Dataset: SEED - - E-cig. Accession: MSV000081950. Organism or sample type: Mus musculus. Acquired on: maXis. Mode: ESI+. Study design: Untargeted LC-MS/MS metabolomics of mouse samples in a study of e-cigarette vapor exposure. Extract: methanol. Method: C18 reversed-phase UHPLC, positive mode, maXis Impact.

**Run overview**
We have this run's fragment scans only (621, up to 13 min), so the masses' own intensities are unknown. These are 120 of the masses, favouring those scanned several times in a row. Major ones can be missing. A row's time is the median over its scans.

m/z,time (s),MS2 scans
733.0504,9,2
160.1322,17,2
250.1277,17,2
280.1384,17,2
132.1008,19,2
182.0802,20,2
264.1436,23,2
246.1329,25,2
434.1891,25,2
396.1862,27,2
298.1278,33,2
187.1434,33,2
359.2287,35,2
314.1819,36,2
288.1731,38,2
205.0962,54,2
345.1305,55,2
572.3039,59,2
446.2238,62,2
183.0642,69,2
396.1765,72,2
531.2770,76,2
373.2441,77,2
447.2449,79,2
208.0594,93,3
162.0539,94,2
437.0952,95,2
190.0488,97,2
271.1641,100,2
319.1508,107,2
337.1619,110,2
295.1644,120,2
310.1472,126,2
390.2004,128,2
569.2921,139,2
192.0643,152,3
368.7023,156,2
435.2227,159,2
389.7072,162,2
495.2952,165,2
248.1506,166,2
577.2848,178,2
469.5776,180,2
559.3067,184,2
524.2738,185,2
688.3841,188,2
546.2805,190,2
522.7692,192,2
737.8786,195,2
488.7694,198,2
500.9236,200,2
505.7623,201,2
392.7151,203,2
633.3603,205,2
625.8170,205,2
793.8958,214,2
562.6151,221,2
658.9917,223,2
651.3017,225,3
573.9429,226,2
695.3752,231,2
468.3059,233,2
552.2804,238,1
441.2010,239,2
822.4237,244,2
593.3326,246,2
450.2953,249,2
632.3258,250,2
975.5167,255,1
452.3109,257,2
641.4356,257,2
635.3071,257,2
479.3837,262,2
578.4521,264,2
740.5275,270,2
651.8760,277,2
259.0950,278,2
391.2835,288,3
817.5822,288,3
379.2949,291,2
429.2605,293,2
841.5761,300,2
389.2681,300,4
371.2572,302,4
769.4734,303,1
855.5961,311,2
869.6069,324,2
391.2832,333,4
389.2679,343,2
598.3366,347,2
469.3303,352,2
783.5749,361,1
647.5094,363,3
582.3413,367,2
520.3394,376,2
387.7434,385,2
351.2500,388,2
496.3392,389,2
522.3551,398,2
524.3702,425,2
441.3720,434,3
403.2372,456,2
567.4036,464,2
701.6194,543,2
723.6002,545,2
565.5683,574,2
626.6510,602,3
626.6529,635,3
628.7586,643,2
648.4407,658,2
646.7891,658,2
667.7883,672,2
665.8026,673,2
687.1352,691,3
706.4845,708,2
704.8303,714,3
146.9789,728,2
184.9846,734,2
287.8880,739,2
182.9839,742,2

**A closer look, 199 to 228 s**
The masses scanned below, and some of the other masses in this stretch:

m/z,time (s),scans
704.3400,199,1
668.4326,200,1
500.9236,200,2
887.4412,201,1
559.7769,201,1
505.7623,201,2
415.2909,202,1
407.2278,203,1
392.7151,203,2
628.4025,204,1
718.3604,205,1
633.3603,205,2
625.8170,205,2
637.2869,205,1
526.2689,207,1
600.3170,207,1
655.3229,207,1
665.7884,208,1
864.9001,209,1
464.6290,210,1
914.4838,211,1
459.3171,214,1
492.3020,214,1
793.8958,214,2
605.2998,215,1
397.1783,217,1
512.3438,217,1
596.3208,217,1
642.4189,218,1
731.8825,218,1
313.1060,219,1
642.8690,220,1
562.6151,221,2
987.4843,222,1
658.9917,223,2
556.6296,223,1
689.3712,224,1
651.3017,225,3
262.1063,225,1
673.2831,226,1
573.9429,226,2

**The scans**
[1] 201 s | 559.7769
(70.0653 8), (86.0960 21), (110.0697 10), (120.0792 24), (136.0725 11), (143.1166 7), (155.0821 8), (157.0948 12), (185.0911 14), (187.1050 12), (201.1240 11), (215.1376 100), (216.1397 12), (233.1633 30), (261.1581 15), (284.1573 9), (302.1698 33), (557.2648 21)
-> Low-mass fragments fit 86.0960 C5H12N+, 70.0653 C4H8N+. Commonly read as 86.0960 (leucine or isoleucine immonium), though other structures fit.

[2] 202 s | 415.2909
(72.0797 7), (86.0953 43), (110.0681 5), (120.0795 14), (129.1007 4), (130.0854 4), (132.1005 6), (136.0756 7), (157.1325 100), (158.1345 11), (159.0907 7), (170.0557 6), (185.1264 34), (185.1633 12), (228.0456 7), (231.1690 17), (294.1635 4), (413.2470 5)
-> Likely formula C20H38N4O5 ([M+H]+, ion C20H39N4O5+). Likely class: Polypeptides.
Assigned peaks:
  72.0797 C4H10N+
  86.0953 C5H12N+
  120.0795 C8H10N+
  129.1007 C6H13N2O+
  130.0854 C6H12NO2+
  132.1005 C6H14NO2+
  136.0756 C8H10NO+
  157.1325 C8H17N2O+
  159.0907 C10H11N2+
  170.0557 C6H8N3O3+
  185.1264 C9H17N2O2+
  185.1633 C10H21N2O+
  231.1690 C11H23N2O3+ loss of C9H16N2O2

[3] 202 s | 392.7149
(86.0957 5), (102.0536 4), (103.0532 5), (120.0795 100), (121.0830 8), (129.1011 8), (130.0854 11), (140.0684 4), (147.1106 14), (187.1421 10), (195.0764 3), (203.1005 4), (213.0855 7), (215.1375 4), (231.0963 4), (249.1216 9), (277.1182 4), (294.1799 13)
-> Low-mass fragments fit 147.1106 C6H15N2O2+, 103.0532 C8H7+, 86.0957 C5H12N+.

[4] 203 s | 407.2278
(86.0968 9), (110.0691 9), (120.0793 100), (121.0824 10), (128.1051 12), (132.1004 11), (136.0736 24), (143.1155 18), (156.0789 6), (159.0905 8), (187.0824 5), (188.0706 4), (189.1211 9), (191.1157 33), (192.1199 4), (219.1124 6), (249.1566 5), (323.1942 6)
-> Likely formula C20H30N4O5 ([M+H]+, ion C20H31N4O5+).
Assigned peaks:
  86.0968 C5H12N+
  110.0691 C5H8N3+
  120.0793 C8H10N+
  128.1051 C7H14NO+
  132.1004 C6H14NO2+
  136.0736 C8H10NO+
  143.1155 C7H15N2O+
  156.0789 C11H10N+
  159.0905 C10H11N2+
  188.0706 C11H10NO2+
  189.1211 C8H17N2O3+
  191.1157 C11H15N2O+
  219.1124 C12H15N2O2+ loss of C8H16N2O3
  249.1566 C14H21N2O2+ loss of C6H10N2O3
  323.1942 C17H27N2O4+ loss of C3H4N2O

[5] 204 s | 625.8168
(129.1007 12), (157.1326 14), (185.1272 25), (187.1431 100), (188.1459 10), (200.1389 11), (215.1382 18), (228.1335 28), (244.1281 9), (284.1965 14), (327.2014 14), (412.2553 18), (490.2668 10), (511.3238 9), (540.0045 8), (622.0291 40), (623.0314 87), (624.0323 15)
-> No annotation.

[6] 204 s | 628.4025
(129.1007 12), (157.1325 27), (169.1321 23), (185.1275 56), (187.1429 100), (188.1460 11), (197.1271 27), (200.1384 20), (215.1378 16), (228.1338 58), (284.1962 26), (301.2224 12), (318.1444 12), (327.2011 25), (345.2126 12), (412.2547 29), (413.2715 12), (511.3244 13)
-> Likely formula C29H53N7O8 ([M+H]+, ion C29H54N7O8+).
Assigned peaks:
  129.1007 C6H13N2O+
  157.1325 C8H17N2O+
  169.1321 C9H17N2O+
  185.1275 C9H17N2O2+
  187.1429 C9H19N2O2+
  197.1271 C10H17N2O2+
  200.1384 C9H18N3O2+
  215.1378 C10H19N2O3+
  412.2547 C19H34N5O5+

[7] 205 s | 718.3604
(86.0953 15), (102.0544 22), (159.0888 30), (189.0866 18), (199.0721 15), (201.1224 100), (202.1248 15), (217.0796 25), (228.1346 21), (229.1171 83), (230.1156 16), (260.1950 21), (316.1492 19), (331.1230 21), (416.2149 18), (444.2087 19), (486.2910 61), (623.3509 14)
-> Low-mass fragments fit 102.0544 C4H8NO2+, 86.0953 C5H12N+.

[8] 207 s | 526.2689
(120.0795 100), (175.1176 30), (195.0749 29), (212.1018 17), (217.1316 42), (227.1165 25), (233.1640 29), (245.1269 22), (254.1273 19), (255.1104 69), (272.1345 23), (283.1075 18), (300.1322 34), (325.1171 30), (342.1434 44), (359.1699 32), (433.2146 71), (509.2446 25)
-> Formula candidates: C29H40N3O4S+ 0.15.

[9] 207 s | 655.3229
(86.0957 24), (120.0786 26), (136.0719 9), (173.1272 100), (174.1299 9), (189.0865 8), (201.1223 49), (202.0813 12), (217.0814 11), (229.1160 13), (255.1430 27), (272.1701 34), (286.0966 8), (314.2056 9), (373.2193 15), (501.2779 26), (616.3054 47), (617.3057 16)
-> Low-mass fragments fit 86.0957 C5H12N+. Commonly read as 86.0957 (leucine or isoleucine immonium), though other structures fit.

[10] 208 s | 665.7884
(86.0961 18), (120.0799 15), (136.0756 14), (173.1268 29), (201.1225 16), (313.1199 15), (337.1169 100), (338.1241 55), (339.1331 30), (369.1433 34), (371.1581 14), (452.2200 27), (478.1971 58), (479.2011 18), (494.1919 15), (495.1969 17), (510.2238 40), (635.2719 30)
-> Low-mass fragments fit 136.0756 C8H10NO+, 120.0799 C8H10N+, 86.0961 C5H12N+. Commonly read as 86.0961 (leucine or isoleucine immonium), though other structures fit.

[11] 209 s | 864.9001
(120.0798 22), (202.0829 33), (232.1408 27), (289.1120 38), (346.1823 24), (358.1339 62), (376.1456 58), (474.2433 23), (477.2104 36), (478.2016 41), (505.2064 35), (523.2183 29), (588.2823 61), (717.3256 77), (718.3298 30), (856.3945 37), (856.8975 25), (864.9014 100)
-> Low-mass fragments fit 120.0798 C8H10N+. Commonly read as 120.0798 (phenylalanine immonium), though other structures fit.

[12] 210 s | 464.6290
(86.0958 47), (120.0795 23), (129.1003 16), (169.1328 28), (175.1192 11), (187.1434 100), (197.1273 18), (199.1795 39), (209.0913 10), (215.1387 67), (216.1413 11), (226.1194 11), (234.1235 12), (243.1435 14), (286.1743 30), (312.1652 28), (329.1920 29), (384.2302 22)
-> Low-mass fragments fit 86.0958 C5H12N+. Commonly read as 86.0958 (leucine or isoleucine immonium), though other structures fit.

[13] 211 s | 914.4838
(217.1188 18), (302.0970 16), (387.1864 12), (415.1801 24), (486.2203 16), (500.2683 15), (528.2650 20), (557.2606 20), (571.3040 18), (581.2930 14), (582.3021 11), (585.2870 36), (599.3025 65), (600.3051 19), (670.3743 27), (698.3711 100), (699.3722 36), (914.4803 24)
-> Ion formula probably C40H68N9O15+.

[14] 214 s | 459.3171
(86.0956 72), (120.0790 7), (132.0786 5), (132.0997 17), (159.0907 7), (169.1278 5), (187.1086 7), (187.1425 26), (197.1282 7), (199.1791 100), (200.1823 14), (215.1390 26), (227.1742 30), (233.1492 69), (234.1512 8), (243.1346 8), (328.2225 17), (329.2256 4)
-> Likely formula C22H42N4O6 ([M+H]+, ion C22H43N4O6+). Likely class: Polypeptides.
Assigned peaks:
  86.0956 C5H12N+
  120.0790 C8H10N+
  132.0786 C9H10N+
  159.0907 C10H11N2+
  187.1425 C9H19N2O2+
  197.1282 C10H17N2O2+
  199.1791 C11H23N2O+
  215.1390 C10H19N2O3+
  227.1742 C12H23N2O2+
  233.1492 C10H21N2O4+

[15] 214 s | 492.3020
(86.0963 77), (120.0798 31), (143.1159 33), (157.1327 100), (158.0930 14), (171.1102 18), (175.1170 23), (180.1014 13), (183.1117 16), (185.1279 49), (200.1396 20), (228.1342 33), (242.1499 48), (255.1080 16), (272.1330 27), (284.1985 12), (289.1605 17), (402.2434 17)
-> Low-mass fragments fit 120.0798 C8H10N+, 86.0963 C5H12N+. Commonly read as 120.0798 (phenylalanine immonium), 86.0963 (leucine or isoleucine immonium), though other structures fit.

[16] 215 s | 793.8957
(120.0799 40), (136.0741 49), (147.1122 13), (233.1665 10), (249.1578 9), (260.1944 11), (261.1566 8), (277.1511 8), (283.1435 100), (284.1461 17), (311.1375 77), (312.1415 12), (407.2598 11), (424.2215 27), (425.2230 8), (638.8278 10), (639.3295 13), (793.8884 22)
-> Low-mass fragments fit 120.0799 C8H10N+. Commonly read as 120.0799 (phenylalanine immonium), though other structures fit.

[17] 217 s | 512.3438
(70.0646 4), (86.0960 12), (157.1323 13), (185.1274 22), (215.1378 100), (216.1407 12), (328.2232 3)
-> Likely formula C25H45N5O6 ([M+H]+, ion C25H46N5O6+). Likely class: Polypeptides.
Assigned peaks:
  70.0646 C4H8N+
  86.0960 C5H12N+
  157.1323 C8H17N2O+
  185.1274 C9H17N2O2+
  215.1378 C10H19N2O3+

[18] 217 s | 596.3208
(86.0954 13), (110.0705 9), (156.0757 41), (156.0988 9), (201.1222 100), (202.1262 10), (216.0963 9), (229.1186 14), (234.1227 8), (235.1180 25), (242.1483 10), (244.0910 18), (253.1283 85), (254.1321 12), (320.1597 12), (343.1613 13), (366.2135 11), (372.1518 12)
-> Low-mass fragments fit 86.0954 C5H12N+.

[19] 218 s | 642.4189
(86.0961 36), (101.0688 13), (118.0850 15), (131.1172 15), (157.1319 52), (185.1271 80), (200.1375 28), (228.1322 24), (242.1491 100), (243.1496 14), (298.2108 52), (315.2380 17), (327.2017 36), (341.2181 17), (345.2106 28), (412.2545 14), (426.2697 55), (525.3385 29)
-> Likely formula C30H55N7O8 ([M+H]+, ion C30H56N7O8+). Likely class: Carboxylic acids and derivatives.
Assigned peaks:
  86.0961 C5H12N+
  118.0850 C5H12NO2+
  131.1172 C6H15N2O+
  157.1319 C8H17N2O+
  185.1271 C9H17N2O2+
  200.1375 C9H18N3O2+
  228.1322 C10H18N3O3+
  242.1491 C11H20N3O3+
  298.2108 C15H28N3O3+
  345.2106 C15H29N4O5+
  412.2545 C19H34N5O5+
  426.2697 C20H36N5O5+

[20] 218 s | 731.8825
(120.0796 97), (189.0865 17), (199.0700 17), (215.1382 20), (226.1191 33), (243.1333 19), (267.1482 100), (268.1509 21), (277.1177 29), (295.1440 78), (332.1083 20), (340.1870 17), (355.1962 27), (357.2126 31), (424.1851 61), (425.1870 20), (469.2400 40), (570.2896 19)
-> Low-mass fragments fit 120.0796 C8H10N+. Commonly read as 120.0796 (phenylalanine immonium), though other structures fit.

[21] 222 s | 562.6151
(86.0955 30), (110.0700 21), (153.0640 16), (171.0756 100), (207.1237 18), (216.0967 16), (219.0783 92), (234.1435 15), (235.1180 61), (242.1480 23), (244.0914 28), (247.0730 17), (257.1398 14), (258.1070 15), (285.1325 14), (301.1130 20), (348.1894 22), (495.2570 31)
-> Low-mass fragments fit 86.0955 C5H12N+. Commonly read as 86.0955 (leucine or isoleucine immonium), though other structures fit.

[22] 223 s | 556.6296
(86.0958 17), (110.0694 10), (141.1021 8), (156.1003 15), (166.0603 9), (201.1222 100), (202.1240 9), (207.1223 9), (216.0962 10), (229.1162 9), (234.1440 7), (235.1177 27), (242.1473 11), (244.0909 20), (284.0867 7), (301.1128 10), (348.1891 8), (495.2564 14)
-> Low-mass fragments fit 141.1021 C7H13N2O+, 86.0958 C5H12N+. Commonly read as 86.0958 (leucine or isoleucine immonium), though other structures fit.

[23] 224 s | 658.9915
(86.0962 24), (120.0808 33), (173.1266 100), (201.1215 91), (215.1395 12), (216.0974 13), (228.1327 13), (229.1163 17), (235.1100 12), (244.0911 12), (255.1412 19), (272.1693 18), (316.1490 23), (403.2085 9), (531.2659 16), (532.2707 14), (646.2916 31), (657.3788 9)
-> Low-mass fragments fit 120.0808 C8H10N+, 86.0962 C5H12N+. Commonly read as 120.0808 (phenylalanine immonium), though other structures fit.

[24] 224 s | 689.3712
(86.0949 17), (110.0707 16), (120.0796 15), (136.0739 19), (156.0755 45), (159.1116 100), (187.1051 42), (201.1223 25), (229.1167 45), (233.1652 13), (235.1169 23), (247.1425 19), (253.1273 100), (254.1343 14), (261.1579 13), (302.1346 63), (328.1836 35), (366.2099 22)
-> Low-mass fragments fit 120.0796 C8H10N+, 86.0949 C5H12N+. Commonly read as 120.0796 (phenylalanine immonium), 86.0949 (leucine or isoleucine immonium), though other structures fit.

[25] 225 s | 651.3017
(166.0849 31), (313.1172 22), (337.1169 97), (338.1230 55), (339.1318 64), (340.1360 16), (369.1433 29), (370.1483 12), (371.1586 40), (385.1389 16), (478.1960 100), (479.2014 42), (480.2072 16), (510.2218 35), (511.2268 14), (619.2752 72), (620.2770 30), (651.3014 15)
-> Likely formula C34H42N4O9 ([M+H]+, ion C34H43N4O9+).
Possible structures for C34H42N4O9 [M+H]+ (probability):
  17% COC(=O)C1C(=O)c2c([nH]c(CC3NC(=O)C(C)=C3CCO)c2C)C1c1[nH]c(CC2NC(=O)C(CCO)=C2C)c(C)c1CCC(=O)O (in silico)
  83% none of these
Assigned peaks:
  166.0849 C9H12NO2+
  339.1318 C19H19N2O4+
  619.2752 C33H39N4O8+ loss of CH4O
  651.3014 C34H43N4O9+ (precursor)

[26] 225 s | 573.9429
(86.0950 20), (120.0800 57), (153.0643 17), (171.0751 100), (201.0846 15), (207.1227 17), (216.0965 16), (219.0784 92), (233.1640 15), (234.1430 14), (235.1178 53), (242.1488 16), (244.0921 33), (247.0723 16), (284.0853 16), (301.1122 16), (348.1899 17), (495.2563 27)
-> Low-mass fragments fit 120.0800 C8H10N+, 86.0950 C5H12N+. Commonly read as 120.0800 (phenylalanine immonium), 86.0950 (leucine or isoleucine immonium), though other structures fit.

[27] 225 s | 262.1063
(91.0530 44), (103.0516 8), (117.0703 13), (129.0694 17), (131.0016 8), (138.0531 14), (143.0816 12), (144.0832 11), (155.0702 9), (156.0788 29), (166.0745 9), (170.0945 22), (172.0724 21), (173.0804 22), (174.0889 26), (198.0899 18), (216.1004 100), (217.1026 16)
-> Likely formula C14H15NO4 ([M+H]+, ion C14H16NO4+).
Assigned peaks:
  91.0530 C7H7+ loss of C7H9NO4
  117.0703 C9H9+ loss of C5H7NO4
  129.0694 C10H9+ loss of C4H7NO4
  138.0531 C7H8NO2+ loss of C7H8O2
  155.0702 C8H11O3+ loss of C6H5NO
  156.0788 C11H10N+ loss of C3H6O4
  170.0945 C12H12N+ loss of C2H4O4
  173.0804 C8H13O4+ loss of C6H3N
  174.0889 C11H12NO+ loss of C3H4O3
  198.0899 C13H12NO+ loss of CH2O2 + H2O
  216.1004 C13H14NO2+ loss of CH2O2

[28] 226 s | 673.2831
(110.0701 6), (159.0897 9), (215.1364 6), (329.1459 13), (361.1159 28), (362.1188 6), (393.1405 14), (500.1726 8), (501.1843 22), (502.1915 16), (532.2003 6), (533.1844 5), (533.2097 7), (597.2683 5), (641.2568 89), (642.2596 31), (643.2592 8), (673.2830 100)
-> Appears at about the same time as scan 25, and together they fit one molecule, C34H42N4O9, as [M+H]+ there and [M+Na]+ here. That would make the ion C34H42N4NaO9+.
Assigned peaks:
  110.0701 C5H8N3+
  159.0897 C10H11N2+
  641.2568 C33H38N4NaO8+ loss of CH4O
  673.2830 C34H42N4NaO9+ (precursor)

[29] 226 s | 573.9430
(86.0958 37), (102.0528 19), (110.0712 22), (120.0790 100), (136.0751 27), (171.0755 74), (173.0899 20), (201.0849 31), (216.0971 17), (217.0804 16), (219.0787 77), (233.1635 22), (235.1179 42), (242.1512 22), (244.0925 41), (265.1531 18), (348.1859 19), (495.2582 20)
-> Low-mass fragments fit 102.0528 C4H8NO2+, 86.0958 C5H12N+. Commonly read as 86.0958 (leucine or isoleucine immonium), though other structures fit.

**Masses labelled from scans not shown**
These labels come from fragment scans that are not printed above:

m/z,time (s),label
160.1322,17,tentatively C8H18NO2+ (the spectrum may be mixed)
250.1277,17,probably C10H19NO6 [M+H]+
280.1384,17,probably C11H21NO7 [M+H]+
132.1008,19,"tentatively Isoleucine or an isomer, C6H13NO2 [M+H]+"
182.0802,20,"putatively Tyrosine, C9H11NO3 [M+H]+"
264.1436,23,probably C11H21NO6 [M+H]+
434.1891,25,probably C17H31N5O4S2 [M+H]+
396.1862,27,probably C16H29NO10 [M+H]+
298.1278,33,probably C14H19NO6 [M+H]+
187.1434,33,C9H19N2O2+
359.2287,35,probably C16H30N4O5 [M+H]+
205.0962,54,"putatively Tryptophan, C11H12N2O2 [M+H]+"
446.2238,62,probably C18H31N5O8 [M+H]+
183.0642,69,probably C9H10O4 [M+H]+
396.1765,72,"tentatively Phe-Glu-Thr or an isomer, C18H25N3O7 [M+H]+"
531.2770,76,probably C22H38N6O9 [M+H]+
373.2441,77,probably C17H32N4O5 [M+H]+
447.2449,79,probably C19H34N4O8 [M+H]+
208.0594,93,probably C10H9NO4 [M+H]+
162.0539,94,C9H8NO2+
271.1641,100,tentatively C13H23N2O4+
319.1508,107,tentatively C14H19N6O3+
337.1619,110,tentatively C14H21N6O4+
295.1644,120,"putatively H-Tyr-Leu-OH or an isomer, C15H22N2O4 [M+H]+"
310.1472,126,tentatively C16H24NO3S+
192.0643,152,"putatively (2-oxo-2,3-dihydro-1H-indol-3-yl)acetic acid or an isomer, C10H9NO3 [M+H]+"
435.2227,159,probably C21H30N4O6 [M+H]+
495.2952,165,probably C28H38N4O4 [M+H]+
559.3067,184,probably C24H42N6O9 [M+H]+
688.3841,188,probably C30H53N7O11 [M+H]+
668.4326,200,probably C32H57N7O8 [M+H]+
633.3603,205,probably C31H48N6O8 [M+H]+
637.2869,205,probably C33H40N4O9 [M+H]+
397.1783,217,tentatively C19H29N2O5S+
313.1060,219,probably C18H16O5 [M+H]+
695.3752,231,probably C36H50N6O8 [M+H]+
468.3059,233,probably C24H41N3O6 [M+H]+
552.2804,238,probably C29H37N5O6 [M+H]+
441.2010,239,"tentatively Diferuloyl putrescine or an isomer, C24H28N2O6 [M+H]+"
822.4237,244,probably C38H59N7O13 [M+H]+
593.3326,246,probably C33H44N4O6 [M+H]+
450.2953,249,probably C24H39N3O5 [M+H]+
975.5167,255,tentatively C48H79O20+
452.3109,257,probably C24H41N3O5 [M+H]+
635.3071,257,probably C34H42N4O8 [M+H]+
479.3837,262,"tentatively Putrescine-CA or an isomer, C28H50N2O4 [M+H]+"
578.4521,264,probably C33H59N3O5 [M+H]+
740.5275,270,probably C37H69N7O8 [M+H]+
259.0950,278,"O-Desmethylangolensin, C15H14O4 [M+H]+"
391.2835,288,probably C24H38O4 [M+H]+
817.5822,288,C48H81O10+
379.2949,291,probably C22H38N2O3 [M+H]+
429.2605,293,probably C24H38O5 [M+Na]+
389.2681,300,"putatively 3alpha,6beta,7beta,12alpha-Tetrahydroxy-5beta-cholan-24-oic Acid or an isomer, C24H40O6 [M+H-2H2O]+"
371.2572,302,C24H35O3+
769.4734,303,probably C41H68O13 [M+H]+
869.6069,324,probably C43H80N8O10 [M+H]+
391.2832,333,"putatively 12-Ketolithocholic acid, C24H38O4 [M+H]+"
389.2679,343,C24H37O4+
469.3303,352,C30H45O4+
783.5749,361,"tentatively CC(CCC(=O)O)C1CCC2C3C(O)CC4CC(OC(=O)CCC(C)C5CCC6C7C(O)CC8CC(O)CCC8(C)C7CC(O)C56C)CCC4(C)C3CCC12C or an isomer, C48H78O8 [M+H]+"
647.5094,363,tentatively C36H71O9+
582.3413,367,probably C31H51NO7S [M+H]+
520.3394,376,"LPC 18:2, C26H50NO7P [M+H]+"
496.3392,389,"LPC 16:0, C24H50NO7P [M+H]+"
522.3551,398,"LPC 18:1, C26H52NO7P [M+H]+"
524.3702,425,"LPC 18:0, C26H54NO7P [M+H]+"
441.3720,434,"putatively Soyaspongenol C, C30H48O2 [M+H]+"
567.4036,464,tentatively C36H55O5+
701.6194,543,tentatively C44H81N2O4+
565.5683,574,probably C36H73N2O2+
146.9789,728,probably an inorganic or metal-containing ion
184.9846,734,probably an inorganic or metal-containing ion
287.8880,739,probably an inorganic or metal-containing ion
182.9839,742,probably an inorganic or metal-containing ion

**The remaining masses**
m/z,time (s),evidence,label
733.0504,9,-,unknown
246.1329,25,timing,probably [M+H-H2O]+ of the molecule that gives 264.1436 (C11H21NO6)
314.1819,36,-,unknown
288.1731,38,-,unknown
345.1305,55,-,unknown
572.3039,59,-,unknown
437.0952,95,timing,probably [2M+Na]+ of the molecule that gives 208.0594 (C10H9NO4)
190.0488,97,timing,probably [M+H-H2O]+ of the molecule that gives 208.0594 (C10H9NO4)
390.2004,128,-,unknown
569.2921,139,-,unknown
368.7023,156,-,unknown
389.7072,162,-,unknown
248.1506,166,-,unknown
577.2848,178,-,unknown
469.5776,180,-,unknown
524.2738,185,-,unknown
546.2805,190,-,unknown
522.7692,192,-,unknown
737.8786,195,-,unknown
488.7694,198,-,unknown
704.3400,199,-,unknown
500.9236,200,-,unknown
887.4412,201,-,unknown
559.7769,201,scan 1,unknown
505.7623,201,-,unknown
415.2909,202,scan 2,probably C20H38N4O5 [M+H]+
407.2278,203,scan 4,probably C20H30N4O5 [M+H]+
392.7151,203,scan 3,unknown
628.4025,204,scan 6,probably C29H53N7O8 [M+H]+
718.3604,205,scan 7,unknown
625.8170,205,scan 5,unknown
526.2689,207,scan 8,unknown
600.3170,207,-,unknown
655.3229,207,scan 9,unknown
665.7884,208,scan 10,unknown
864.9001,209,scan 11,unknown
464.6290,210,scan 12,unknown
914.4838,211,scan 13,tentatively C40H68N9O15+
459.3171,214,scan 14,probably C22H42N4O6 [M+H]+
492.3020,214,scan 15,unknown
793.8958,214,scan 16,unknown
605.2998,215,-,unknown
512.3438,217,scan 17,probably C25H45N5O6 [M+H]+
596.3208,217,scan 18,unknown
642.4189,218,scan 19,probably C30H55N7O8 [M+H]+
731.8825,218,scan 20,unknown
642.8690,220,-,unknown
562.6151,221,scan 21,unknown
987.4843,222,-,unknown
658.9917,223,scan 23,unknown
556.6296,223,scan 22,unknown
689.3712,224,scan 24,unknown
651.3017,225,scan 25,probably C34H42N4O9 [M+H]+
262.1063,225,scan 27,probably C14H15NO4 [M+H]+
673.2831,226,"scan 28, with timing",probably [M+Na]+ of the molecule that gives 651.3017 (C34H42N4O9)
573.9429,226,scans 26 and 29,unknown
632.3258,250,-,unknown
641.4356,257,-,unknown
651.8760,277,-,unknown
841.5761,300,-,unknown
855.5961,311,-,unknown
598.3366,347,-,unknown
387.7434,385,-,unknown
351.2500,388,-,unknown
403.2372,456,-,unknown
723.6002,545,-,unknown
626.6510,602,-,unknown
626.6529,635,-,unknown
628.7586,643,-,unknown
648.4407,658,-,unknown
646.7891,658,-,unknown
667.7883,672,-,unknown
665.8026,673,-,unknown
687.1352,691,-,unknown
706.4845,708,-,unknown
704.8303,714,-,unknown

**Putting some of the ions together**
- At 23 s, 2 masses probably come from one molecule, C11H21NO6: 264.1436 [M+H]+ and 246.1329 [M+H-H2O]+.
- At 93 s, 3 masses probably come from one molecule, C10H9NO4: 208.0594 [M+H]+, 190.0488 [M+H-H2O]+ and 437.0952 [2M+Na]+.
- At 225 s, 2 masses probably come from one molecule, C34H42N4O9: 651.3017 [M+H]+ and 673.2831 [M+Na]+.